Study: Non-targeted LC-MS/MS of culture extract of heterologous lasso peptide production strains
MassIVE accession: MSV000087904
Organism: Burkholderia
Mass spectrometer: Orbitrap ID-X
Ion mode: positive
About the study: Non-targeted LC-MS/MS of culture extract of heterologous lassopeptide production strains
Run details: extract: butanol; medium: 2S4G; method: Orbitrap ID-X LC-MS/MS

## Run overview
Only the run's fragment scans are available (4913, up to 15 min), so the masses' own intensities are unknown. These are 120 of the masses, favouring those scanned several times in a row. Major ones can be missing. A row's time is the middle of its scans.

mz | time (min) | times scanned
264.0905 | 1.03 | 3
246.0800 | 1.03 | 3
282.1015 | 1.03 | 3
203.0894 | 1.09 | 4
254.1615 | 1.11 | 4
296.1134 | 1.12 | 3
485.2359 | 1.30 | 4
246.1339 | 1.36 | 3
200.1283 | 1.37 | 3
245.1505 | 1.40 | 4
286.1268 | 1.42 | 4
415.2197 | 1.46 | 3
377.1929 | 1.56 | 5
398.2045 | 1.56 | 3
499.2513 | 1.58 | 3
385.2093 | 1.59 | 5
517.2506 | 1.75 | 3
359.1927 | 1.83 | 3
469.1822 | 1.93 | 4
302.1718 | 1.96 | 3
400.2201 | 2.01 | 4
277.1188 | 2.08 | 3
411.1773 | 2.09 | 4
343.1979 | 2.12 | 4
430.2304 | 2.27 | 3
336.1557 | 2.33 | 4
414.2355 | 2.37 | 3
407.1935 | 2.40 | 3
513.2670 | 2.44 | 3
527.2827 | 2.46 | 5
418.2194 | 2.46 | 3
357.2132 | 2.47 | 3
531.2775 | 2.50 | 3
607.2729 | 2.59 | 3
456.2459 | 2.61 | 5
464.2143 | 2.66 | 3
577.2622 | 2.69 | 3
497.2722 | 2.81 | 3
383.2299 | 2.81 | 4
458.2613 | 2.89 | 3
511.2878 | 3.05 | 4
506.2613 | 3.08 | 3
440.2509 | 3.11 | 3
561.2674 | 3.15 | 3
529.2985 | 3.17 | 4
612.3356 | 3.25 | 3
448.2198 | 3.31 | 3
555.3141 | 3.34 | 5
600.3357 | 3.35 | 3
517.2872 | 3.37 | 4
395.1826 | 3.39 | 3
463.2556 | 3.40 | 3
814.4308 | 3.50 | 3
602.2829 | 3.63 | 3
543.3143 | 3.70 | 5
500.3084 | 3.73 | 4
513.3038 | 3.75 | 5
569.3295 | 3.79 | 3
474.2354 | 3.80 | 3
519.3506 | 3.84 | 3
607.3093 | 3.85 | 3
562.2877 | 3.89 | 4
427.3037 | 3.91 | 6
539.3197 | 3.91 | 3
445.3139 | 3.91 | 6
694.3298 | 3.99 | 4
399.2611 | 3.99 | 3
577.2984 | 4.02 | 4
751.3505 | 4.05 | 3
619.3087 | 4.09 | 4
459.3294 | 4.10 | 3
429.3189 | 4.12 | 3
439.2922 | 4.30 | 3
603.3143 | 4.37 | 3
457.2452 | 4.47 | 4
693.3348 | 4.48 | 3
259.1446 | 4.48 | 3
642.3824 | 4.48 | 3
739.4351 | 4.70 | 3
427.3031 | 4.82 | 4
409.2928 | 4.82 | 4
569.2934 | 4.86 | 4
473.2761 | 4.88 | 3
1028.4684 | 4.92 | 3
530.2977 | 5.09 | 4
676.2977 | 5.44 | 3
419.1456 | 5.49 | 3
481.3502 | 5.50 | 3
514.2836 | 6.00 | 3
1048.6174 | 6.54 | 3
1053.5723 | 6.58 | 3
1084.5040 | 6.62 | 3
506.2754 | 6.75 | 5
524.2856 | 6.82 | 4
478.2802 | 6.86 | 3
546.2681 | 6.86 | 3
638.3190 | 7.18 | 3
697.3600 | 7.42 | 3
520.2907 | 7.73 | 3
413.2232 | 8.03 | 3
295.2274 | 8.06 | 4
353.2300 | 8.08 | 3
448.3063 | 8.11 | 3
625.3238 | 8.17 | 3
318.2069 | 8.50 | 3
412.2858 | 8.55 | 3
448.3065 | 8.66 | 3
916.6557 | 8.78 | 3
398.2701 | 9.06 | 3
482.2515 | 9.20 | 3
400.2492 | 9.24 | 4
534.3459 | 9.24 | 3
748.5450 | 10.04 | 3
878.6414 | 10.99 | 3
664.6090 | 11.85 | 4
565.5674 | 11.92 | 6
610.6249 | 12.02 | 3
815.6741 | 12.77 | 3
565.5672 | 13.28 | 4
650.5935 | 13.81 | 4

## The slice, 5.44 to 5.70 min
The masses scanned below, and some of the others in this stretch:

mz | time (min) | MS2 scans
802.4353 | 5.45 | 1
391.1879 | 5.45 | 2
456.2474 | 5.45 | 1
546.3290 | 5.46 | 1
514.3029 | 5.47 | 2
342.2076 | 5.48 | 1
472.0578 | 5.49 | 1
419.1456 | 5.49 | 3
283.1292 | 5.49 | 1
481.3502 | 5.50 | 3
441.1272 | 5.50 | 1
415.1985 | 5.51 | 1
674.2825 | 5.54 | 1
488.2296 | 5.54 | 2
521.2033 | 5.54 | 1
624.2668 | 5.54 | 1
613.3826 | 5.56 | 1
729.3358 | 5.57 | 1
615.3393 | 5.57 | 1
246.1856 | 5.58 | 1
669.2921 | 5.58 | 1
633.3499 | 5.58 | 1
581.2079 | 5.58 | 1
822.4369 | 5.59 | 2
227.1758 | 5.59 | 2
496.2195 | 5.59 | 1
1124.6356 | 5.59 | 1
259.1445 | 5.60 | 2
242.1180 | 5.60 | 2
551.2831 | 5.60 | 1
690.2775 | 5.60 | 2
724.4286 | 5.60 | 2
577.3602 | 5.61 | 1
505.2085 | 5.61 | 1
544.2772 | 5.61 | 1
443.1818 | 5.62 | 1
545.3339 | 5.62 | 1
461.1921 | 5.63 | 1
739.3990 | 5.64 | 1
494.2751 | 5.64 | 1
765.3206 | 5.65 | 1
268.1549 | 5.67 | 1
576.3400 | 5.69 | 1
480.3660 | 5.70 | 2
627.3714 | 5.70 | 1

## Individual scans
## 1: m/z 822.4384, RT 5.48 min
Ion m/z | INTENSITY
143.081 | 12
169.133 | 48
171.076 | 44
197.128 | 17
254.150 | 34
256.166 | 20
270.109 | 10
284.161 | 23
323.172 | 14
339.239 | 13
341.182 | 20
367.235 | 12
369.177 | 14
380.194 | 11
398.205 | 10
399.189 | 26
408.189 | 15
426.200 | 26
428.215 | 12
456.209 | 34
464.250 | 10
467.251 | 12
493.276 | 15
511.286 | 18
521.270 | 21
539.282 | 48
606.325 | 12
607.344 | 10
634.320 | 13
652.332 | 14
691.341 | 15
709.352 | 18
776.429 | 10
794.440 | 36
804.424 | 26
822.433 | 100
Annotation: Ion C37H60N9O12+, likely [M+H]+ of C37H59N9O12; structure open.
Annotated peaks:
- 822.433: precursor
- 804.424: C37H58N9O11+
- 794.440: C36H60N9O11+
- 776.429: C36H58N9O10+
- 709.352: C31H49N8O11+
- 256.166: C12H22N3O3+
- 254.150: C12H20N3O3+
- 197.128: C10H17N2O2+
- 171.076: C7H11N2O3+
- 169.133: C9H17N2O+
- 143.081: C6H11N2O2+

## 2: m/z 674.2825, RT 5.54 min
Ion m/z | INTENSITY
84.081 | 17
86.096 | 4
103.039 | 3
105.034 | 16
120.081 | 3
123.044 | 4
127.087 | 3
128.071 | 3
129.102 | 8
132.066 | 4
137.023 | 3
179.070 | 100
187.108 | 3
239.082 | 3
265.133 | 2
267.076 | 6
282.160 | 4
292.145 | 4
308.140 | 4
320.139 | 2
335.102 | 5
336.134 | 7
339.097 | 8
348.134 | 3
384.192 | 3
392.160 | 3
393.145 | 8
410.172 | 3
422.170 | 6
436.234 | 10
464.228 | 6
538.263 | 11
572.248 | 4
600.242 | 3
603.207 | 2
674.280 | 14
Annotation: Candidate ion formulas, none certain: C35H40N5O9+ 0.09. Low-mass fragments fit 129.102 C6H13N2O+, 84.081 C5H10N+. Possible markers: 84.081 (lysine or pipecolate immonium).

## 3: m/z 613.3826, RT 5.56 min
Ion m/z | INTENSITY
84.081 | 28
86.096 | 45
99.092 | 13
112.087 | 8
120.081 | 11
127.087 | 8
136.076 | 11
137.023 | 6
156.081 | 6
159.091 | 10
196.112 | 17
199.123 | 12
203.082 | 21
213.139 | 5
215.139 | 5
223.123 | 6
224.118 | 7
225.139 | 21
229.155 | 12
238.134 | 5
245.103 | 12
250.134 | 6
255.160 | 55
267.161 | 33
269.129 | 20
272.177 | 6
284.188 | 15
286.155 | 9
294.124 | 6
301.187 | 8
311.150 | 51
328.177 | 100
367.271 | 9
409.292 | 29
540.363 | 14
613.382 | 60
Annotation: Low-mass fragments fit 159.091 C10H11N2+, 156.081 C11H10N+, 136.076 C8H10NO+, 127.087 C6H11N2O+, 120.081 C8H10N+, 112.087 C5H10N3+, 99.092 C5H11N2+, 86.096 C5H12N+, 84.081 C5H10N+. Possible markers: 86.096 (leucine or isoleucine immonium), 84.081 (lysine or pipecolate immonium).

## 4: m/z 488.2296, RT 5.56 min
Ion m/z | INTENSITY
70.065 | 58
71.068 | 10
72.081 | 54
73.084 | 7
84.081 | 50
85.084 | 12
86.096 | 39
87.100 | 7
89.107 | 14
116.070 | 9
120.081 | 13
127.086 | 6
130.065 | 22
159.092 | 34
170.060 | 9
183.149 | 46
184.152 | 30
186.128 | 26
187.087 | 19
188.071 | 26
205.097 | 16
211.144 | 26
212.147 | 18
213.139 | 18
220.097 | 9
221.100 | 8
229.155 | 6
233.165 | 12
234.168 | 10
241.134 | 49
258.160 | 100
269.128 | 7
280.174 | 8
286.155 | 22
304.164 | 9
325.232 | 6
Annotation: [M+H]+ of C27H29N5O4; a weak lead is NC(Cc1c[nH]c2ccccc12)C(=O)N1CCCC1C(=O)NC(Cc1c[nH]c2ccccc12)C(=O)O or something close to it. This scan alone may not settle the call.
Annotated peaks:
- 286.155: C16H20N3O2+
- 269.128: C16H17N2O2+
- 258.160: C15H20N3O+
- 241.134: C15H17N2O+
- 233.165: C14H21N2O+
- 229.155: C11H21N2O3+
- 220.097: C12H14NO3+
- 213.139: C14H17N2+
- 211.144: C11H19N2O2+
- 205.097: C11H13N2O2+
- 188.071: C11H10NO2+
- 187.087: C11H11N2O+
- 186.128: C13H16N+
- 183.149: C10H19N2O+
- 170.060: C11H8NO+
- 159.092: C10H11N2+
- 130.065: C9H8N+
- 127.086: C6H11N2O+
- 120.081: C8H10N+
- 116.070: C5H10NO2+
- 89.107: C4H13N2+
- 86.096: C5H12N+
- 84.081: C5H10N+
- 72.081: C4H10N+
- 70.065: C4H8N+

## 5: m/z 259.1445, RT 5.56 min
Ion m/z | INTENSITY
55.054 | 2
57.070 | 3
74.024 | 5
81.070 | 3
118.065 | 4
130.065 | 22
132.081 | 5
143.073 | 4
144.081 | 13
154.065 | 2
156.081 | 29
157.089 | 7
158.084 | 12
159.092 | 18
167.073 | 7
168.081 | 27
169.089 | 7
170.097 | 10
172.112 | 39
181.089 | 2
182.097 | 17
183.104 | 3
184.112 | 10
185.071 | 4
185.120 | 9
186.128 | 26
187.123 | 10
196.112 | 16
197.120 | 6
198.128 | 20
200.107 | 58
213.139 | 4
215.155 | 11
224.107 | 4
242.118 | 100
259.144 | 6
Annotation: Ion formula C15H19N2O2+; adduct and structure open.
Annotated peaks:
- 259.144: precursor
- 242.118: C15H16NO2+
- 224.107: C15H14NO+
- 215.155: C14H19N2+
- 200.107: C13H14NO+
- 198.128: C14H16N+
- 196.112: C14H14N+
- 187.123: C12H15N2+
- 186.128: C13H16N+
- 185.071: C11H9N2O+
- 184.112: C13H14N+
- 182.097: C13H12N+
- 172.112: C12H14N+
- 170.097: C12H12N+
- 168.081: C12H10N+
- 159.092: C10H11N2+
- 158.084: C10H10N2+•
- 156.081: C11H10N+
- 144.081: C10H10N+
- 132.081: C9H10N+
- 130.065: C9H8N+
- 118.065: C8H8N+
- 74.024: C2H4NO2+

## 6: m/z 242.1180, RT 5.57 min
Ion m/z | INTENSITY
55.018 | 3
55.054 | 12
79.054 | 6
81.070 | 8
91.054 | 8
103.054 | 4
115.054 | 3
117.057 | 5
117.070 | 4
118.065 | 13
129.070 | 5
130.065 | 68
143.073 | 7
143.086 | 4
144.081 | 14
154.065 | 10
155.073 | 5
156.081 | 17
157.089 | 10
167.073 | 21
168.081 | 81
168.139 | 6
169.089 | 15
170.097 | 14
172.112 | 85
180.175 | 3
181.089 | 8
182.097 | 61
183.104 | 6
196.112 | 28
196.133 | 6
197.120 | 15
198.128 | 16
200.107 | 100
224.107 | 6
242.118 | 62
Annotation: Ion formula C15H16NO2+; adduct and structure open.
Annotated peaks:
- 242.118: precursor
- 224.107: C15H14NO+
- 200.107: C13H14NO+
- 198.128: C14H16N+
- 197.120: C14H15N+•
- 196.112: C14H14N+
- 182.097: C13H12N+
- 172.112: C12H14N+
- 170.097: C12H12N+
- 169.089: C12H11N+•
- 168.081: C12H10N+
- 167.073: C12H9N+•
- 157.089: C11H11N+•
- 156.081: C11H10N+
- 154.065: C11H8N+
- 144.081: C10H10N+
- 130.065: C9H8N+
- 129.070: C10H9+
- 118.065: C8H8N+
- 117.070: C9H9+
- 91.054: C7H7+
- 81.070: C6H9+
- 79.054: C6H7+
- 55.054: C4H7+

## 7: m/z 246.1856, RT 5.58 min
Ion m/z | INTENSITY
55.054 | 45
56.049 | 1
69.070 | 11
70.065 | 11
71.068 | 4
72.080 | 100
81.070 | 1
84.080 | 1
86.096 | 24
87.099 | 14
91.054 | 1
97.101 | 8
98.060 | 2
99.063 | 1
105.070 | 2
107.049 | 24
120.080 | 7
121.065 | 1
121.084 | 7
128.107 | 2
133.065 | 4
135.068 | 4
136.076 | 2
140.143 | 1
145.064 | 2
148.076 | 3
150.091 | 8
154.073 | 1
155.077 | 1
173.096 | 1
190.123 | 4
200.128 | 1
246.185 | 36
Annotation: Ion formula C16H24NO+; adduct and structure open.
Annotated peaks:
- 246.185: precursor
- 190.123: C12H16NO+
- 150.091: C9H12NO+
- 133.065: C9H9O+
- 120.080: C8H10N+
- 107.049: C7H7O+
- 97.101: C7H13+
- 86.096: C5H12N+
- 72.080: C4H10N+
- 70.065: C4H8N+
- 69.070: C5H9+
- 55.054: C4H7+

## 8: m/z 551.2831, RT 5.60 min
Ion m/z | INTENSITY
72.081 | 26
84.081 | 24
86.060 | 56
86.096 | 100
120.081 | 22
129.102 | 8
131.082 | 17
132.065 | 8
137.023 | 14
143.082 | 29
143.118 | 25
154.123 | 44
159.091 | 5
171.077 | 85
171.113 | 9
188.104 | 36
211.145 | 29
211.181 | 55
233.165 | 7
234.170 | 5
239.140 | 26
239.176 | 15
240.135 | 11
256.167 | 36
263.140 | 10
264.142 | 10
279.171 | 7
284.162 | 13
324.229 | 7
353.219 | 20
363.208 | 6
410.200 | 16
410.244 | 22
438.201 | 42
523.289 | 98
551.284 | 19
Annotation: Ion C25H39N6O8+, likely [M+H]+ of C25H38N6O8; structure open. Likely class: Carboxylic acids and derivatives.
Annotated peaks:
- 551.284: precursor
- 523.289: C24H39N6O7+
- 410.244: C24H32N3O3+
- 353.219: C17H29N4O4+
- 284.162: C15H24O5+•
- 279.171: C15H23N2O3+
- 263.140: C14H19N2O3+
- 256.167: C12H22N3O3+
- 240.135: C11H18N3O3+
- 239.176: C13H23N2O2+
- 239.140: C12H19N2O3+
- 234.170: C11H24NO4+
- 233.165: C14H21N2O+
- 211.181: C12H23N2O+
- 211.145: C11H19N2O2+
- 188.104: C7H14N3O3+
- 171.113: C8H15N2O2+
- 171.077: C7H11N2O3+
- 159.091: C10H11N2+
- 154.123: C9H16NO+
- 143.118: C7H15N2O+
- 143.082: C6H11N2O2+
- 137.023: C7H5O3+
- 132.065: C5H10NO3+
- 131.082: C5H11N2O2+
- 129.102: C6H13N2O+
- 120.081: C8H10N+
- 86.096: C5H12N+
- 86.060: C4H8NO+
- 84.081: C5H10N+
- 72.081: C4H10N+

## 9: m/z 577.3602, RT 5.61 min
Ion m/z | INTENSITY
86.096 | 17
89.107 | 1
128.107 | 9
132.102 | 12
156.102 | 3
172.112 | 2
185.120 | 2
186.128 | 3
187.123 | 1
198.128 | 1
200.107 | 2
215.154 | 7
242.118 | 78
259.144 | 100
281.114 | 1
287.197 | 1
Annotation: Candidate ion formulas, none certain: C30H49N4O7+ 0.43. Low-mass fragments fit 132.102 C6H14NO2+, 128.107 C7H14NO+, 86.096 C5H12N+. Possible markers: 86.096 (leucine or isoleucine immonium).

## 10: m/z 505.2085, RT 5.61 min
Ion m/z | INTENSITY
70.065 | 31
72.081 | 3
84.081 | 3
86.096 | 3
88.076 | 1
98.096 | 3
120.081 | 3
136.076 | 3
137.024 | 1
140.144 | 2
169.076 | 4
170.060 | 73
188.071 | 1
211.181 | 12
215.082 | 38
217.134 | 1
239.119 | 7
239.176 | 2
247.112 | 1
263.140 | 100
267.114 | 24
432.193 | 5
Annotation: Tentative composition C27H29N4O6+.
Annotated peaks:
- 267.114: C16H15N2O2+
- 263.140: C14H19N2O3+
- 239.119: C15H15N2O+
- 215.082: C12H11N2O2+
- 170.060: C11H8NO+
- 169.076: C11H9N2+
- 70.065: C4H8N+

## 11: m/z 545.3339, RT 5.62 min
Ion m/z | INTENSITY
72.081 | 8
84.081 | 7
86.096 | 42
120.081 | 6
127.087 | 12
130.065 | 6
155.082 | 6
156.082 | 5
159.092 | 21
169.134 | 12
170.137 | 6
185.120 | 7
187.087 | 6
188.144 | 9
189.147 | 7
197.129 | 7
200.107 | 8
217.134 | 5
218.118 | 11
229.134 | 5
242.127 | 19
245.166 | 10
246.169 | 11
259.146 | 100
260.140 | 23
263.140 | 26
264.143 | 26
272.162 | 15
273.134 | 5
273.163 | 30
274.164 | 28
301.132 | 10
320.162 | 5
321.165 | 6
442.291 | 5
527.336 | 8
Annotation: Low-mass fragments fit 169.134 C9H17N2O+, 159.092 C10H11N2+, 155.082 C7H11N2O2+, 130.065 C9H8N+, 127.087 C6H11N2O+, 120.081 C8H10N+, 86.096 C5H12N+, 84.081 C5H10N+, 72.081 C4H10N+. Possible markers: 159.092 (tryptophan immonium), 86.096 (leucine or isoleucine immonium).

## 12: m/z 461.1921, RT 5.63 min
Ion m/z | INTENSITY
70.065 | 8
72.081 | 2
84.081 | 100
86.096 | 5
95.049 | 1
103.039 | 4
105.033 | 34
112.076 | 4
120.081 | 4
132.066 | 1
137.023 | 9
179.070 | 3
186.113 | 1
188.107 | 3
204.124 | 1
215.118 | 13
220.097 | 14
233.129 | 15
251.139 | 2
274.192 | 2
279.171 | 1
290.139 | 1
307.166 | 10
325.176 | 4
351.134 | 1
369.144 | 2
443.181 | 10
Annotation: Tentative composition C23H29N2O8+.
Annotated peaks:
- 443.181: C23H27N2O7+
- 325.176: C16H25N2O5+
- 307.166: C16H23N2O4+
- 233.129: C13H17N2O2+
- 220.097: C12H14NO3+
- 215.118: C13H15N2O+
- 137.023: C7H5O3+
- 120.081: C8H10N+
- 105.033: C7H5O+
- 86.096: C5H12N+
- 84.081: C5H10N+
- 70.065: C4H8N+

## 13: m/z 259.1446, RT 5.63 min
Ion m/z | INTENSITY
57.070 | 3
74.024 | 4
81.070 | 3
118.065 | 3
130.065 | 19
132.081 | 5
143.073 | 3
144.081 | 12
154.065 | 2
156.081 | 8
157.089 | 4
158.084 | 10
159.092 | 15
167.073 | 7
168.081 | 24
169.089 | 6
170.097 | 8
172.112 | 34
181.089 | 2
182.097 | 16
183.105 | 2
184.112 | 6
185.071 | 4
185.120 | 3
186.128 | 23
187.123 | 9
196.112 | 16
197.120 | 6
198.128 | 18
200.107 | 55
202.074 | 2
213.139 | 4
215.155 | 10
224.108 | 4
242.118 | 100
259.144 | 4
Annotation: Ion formula C15H19N2O2+; adduct and structure open.
Annotated peaks:
- 259.144: precursor
- 242.118: C15H16NO2+
- 215.155: C14H19N2+
- 200.107: C13H14NO+
- 198.128: C14H16N+
- 196.112: C14H14N+
- 187.123: C12H15N2+
- 186.128: C13H16N+
- 185.071: C11H9N2O+
- 184.112: C13H14N+
- 182.097: C13H12N+
- 172.112: C12H14N+
- 170.097: C12H12N+
- 168.081: C12H10N+
- 159.092: C10H11N2+
- 158.084: C10H10N2+•
- 156.081: C11H10N+
- 144.081: C10H10N+
- 132.081: C9H10N+
- 130.065: C9H8N+
- 74.024: C2H4NO2+

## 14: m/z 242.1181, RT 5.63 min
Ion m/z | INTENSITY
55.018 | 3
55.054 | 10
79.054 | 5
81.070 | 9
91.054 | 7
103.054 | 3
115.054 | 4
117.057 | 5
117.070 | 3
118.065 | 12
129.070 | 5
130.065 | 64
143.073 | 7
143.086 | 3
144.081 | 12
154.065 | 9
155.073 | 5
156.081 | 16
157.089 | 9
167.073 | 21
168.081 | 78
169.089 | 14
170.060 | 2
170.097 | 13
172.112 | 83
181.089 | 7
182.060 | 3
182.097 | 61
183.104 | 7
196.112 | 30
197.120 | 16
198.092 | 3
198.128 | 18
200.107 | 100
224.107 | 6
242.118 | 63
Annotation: Ion formula C15H16NO2+; adduct and structure open.
Annotated peaks:
- 242.118: precursor
- 224.107: C15H14NO+
- 200.107: C13H14NO+
- 198.128: C14H16N+
- 197.120: C14H15N+•
- 196.112: C14H14N+
- 182.097: C13H12N+
- 172.112: C12H14N+
- 170.097: C12H12N+
- 169.089: C12H11N+•
- 168.081: C12H10N+
- 167.073: C12H9N+•
- 156.081: C11H10N+
- 154.065: C11H8N+
- 144.081: C10H10N+
- 130.065: C9H8N+
- 129.070: C10H9+
- 118.065: C8H8N+
- 91.054: C7H7+
- 81.070: C6H9+
- 79.054: C6H7+
- 55.054: C4H7+

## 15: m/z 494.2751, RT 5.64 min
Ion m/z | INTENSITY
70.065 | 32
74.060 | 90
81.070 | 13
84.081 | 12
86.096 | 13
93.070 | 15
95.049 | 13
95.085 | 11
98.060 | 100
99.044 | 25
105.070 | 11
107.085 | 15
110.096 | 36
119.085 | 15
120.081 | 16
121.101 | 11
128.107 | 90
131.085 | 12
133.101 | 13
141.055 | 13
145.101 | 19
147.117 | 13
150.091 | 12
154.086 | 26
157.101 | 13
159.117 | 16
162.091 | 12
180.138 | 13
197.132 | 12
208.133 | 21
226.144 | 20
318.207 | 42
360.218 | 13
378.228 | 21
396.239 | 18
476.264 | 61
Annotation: Ion formula C26H40NO8+; adduct and structure open.
Annotated peaks:
- 476.264: C26H38NO7+
- 396.239: C21H34NO6+
- 378.228: C21H32NO5+
- 360.218: C21H30NO4+
- 318.207: C19H28NO3+
- 226.144: C12H20NO3+
- 208.133: C12H18NO2+
- 197.132: C15H17+
- 180.138: C11H18NO+
- 162.091: C10H12NO+
- 159.117: C12H15+
- 157.101: C12H13+
- 154.086: C8H12NO2+
- 150.091: C9H12NO+
- 147.117: C11H15+
- 145.101: C11H13+
- 141.055: C7H9O3+
- 133.101: C10H13+
- 131.085: C10H11+
- 128.107: C7H14NO+
- 121.101: C9H13+
- 120.081: C8H10N+
- 119.085: C9H11+
- 110.096: C7H12N+
- 107.085: C8H11+
- 105.070: C8H9+
- 99.044: C5H7O2+
- 98.060: C5H8NO+
- 95.085: C7H11+
- 95.049: C6H7O+
- 93.070: C7H9+
- 86.096: C5H12N+
- 84.081: C5H10N+
- 81.070: C6H9+
- 74.060: C3H8NO+
- 70.065: C4H8N+

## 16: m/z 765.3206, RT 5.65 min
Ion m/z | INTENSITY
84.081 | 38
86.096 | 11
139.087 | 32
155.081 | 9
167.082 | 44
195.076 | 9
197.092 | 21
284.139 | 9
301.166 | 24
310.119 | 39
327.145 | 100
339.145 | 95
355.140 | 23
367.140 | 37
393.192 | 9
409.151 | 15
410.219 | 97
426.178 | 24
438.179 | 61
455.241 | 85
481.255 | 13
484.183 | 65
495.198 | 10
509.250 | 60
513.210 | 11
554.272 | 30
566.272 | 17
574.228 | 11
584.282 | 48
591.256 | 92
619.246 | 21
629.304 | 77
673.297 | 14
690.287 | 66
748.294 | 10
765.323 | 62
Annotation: Neutral losses: C2H5NO2 to 690.287. Low-mass fragments fit 167.082 C8H11N2O2+, 155.081 C7H11N2O2+, 139.087 C7H11N2O+, 86.096 C5H12N+, 84.081 C5H10N+. Possible markers: 84.081 (lysine or pipecolate immonium).

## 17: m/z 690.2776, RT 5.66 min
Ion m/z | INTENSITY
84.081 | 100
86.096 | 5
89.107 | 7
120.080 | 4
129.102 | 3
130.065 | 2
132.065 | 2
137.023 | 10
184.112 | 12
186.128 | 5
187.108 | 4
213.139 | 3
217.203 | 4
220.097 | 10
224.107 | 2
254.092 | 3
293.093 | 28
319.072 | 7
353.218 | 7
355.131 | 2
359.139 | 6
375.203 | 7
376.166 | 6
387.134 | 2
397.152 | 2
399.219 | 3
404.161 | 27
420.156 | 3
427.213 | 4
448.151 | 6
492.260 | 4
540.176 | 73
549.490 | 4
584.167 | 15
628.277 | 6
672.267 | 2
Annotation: Candidate ion formulas, none certain: C35H40N5O10+ 0.27. Low-mass fragments fit 89.107 C4H13N2+, 84.081 C5H10N+. Possible markers: 84.081 (lysine or pipecolate immonium).

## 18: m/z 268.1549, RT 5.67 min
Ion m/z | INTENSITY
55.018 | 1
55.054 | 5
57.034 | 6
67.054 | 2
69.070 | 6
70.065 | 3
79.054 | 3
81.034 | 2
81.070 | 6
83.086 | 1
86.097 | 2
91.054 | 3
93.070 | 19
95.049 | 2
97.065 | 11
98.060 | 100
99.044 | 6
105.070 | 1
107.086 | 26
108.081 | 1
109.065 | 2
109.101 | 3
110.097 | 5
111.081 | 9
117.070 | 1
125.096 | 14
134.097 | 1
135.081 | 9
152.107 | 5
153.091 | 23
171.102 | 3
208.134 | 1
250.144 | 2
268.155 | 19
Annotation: Ion formula C14H22NO4+; adduct and structure open.
Annotated peaks:
- 268.155: precursor
- 153.091: C9H13O2+
- 152.107: C9H14NO+
- 135.081: C9H11O+
- 125.096: C8H13O+
- 111.081: C7H11O+
- 110.097: C7H12N+
- 107.086: C8H11+
- 99.044: C5H7O2+
- 98.060: C5H8NO+
- 97.065: C6H9O+
- 93.070: C7H9+
- 81.070: C6H9+
- 69.070: C5H9+
- 57.034: C3H5O+
- 55.054: C4H7+

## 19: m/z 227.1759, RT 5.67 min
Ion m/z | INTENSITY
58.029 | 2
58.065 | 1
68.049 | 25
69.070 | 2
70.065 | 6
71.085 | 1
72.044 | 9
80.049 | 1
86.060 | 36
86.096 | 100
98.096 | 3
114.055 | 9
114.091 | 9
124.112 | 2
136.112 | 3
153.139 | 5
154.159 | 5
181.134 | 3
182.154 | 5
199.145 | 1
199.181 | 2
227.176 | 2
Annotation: Ion formula C12H23N2O2+; adduct and structure open.
Annotated peaks:
- 227.176: precursor
- 182.154: C11H20NO+
- 154.159: C10H20N+
- 153.139: C9H17N2+
- 114.091: C6H12NO+
- 114.055: C5H8NO2+
- 86.096: C5H12N+
- 86.060: C4H8NO+
- 72.044: C3H6NO+
- 70.065: C4H8N+
- 68.049: C4H6N+

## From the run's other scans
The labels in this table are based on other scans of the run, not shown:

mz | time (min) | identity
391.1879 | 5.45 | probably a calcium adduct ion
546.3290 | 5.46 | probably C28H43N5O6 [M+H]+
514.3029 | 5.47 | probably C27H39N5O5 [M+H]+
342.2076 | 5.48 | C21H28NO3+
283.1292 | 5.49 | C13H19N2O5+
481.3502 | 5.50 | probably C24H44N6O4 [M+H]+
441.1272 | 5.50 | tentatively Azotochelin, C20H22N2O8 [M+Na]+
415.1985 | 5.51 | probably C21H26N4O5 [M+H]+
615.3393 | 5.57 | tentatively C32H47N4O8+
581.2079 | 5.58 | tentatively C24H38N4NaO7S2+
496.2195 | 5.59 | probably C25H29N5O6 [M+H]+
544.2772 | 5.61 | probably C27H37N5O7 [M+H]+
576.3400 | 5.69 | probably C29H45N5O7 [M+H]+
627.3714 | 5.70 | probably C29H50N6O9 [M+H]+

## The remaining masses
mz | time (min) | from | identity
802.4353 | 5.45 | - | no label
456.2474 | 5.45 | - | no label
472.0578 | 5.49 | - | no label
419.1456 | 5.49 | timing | probably [M+H]+ of the molecule that gives 441.1272 (tentatively Azotochelin)
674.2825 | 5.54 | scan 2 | no label
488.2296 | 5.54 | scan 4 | tentatively NC(Cc1c[nH]c2ccccc12)C(=O)N1CCCC1C(=O)NC(Cc1c[nH]c2ccccc12)C(=O)O or an isomer, C27H29N5O4 [M+H]+
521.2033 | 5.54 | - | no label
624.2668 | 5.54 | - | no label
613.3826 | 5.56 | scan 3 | no label
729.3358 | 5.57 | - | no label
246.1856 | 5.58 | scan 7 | C16H24NO+
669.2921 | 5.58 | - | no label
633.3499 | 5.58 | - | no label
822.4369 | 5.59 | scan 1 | probably C37H59N9O12 [M+H]+
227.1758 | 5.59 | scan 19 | C12H23N2O2+
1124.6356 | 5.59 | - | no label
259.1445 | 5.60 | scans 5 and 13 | C15H19N2O2+
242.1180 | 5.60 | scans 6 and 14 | C15H16NO2+
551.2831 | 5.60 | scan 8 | probably C25H38N6O8 [M+H]+
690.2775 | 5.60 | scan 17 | no label
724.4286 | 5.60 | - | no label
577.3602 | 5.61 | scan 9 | no label
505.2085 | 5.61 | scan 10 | tentatively C27H29N4O6+
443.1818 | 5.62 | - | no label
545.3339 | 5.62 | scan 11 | no label
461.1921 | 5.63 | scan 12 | tentatively C23H29N2O8+
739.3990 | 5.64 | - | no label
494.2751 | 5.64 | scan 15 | C26H40NO8+
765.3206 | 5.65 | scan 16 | no label
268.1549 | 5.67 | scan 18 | C14H22NO4+
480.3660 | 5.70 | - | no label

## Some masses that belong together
- At 5.50 min, 2 masses probably come from one molecule, tentatively Azotochelin (C20H22N2O8): 441.1272 [M+Na]+ and 419.1456 [M+H]+.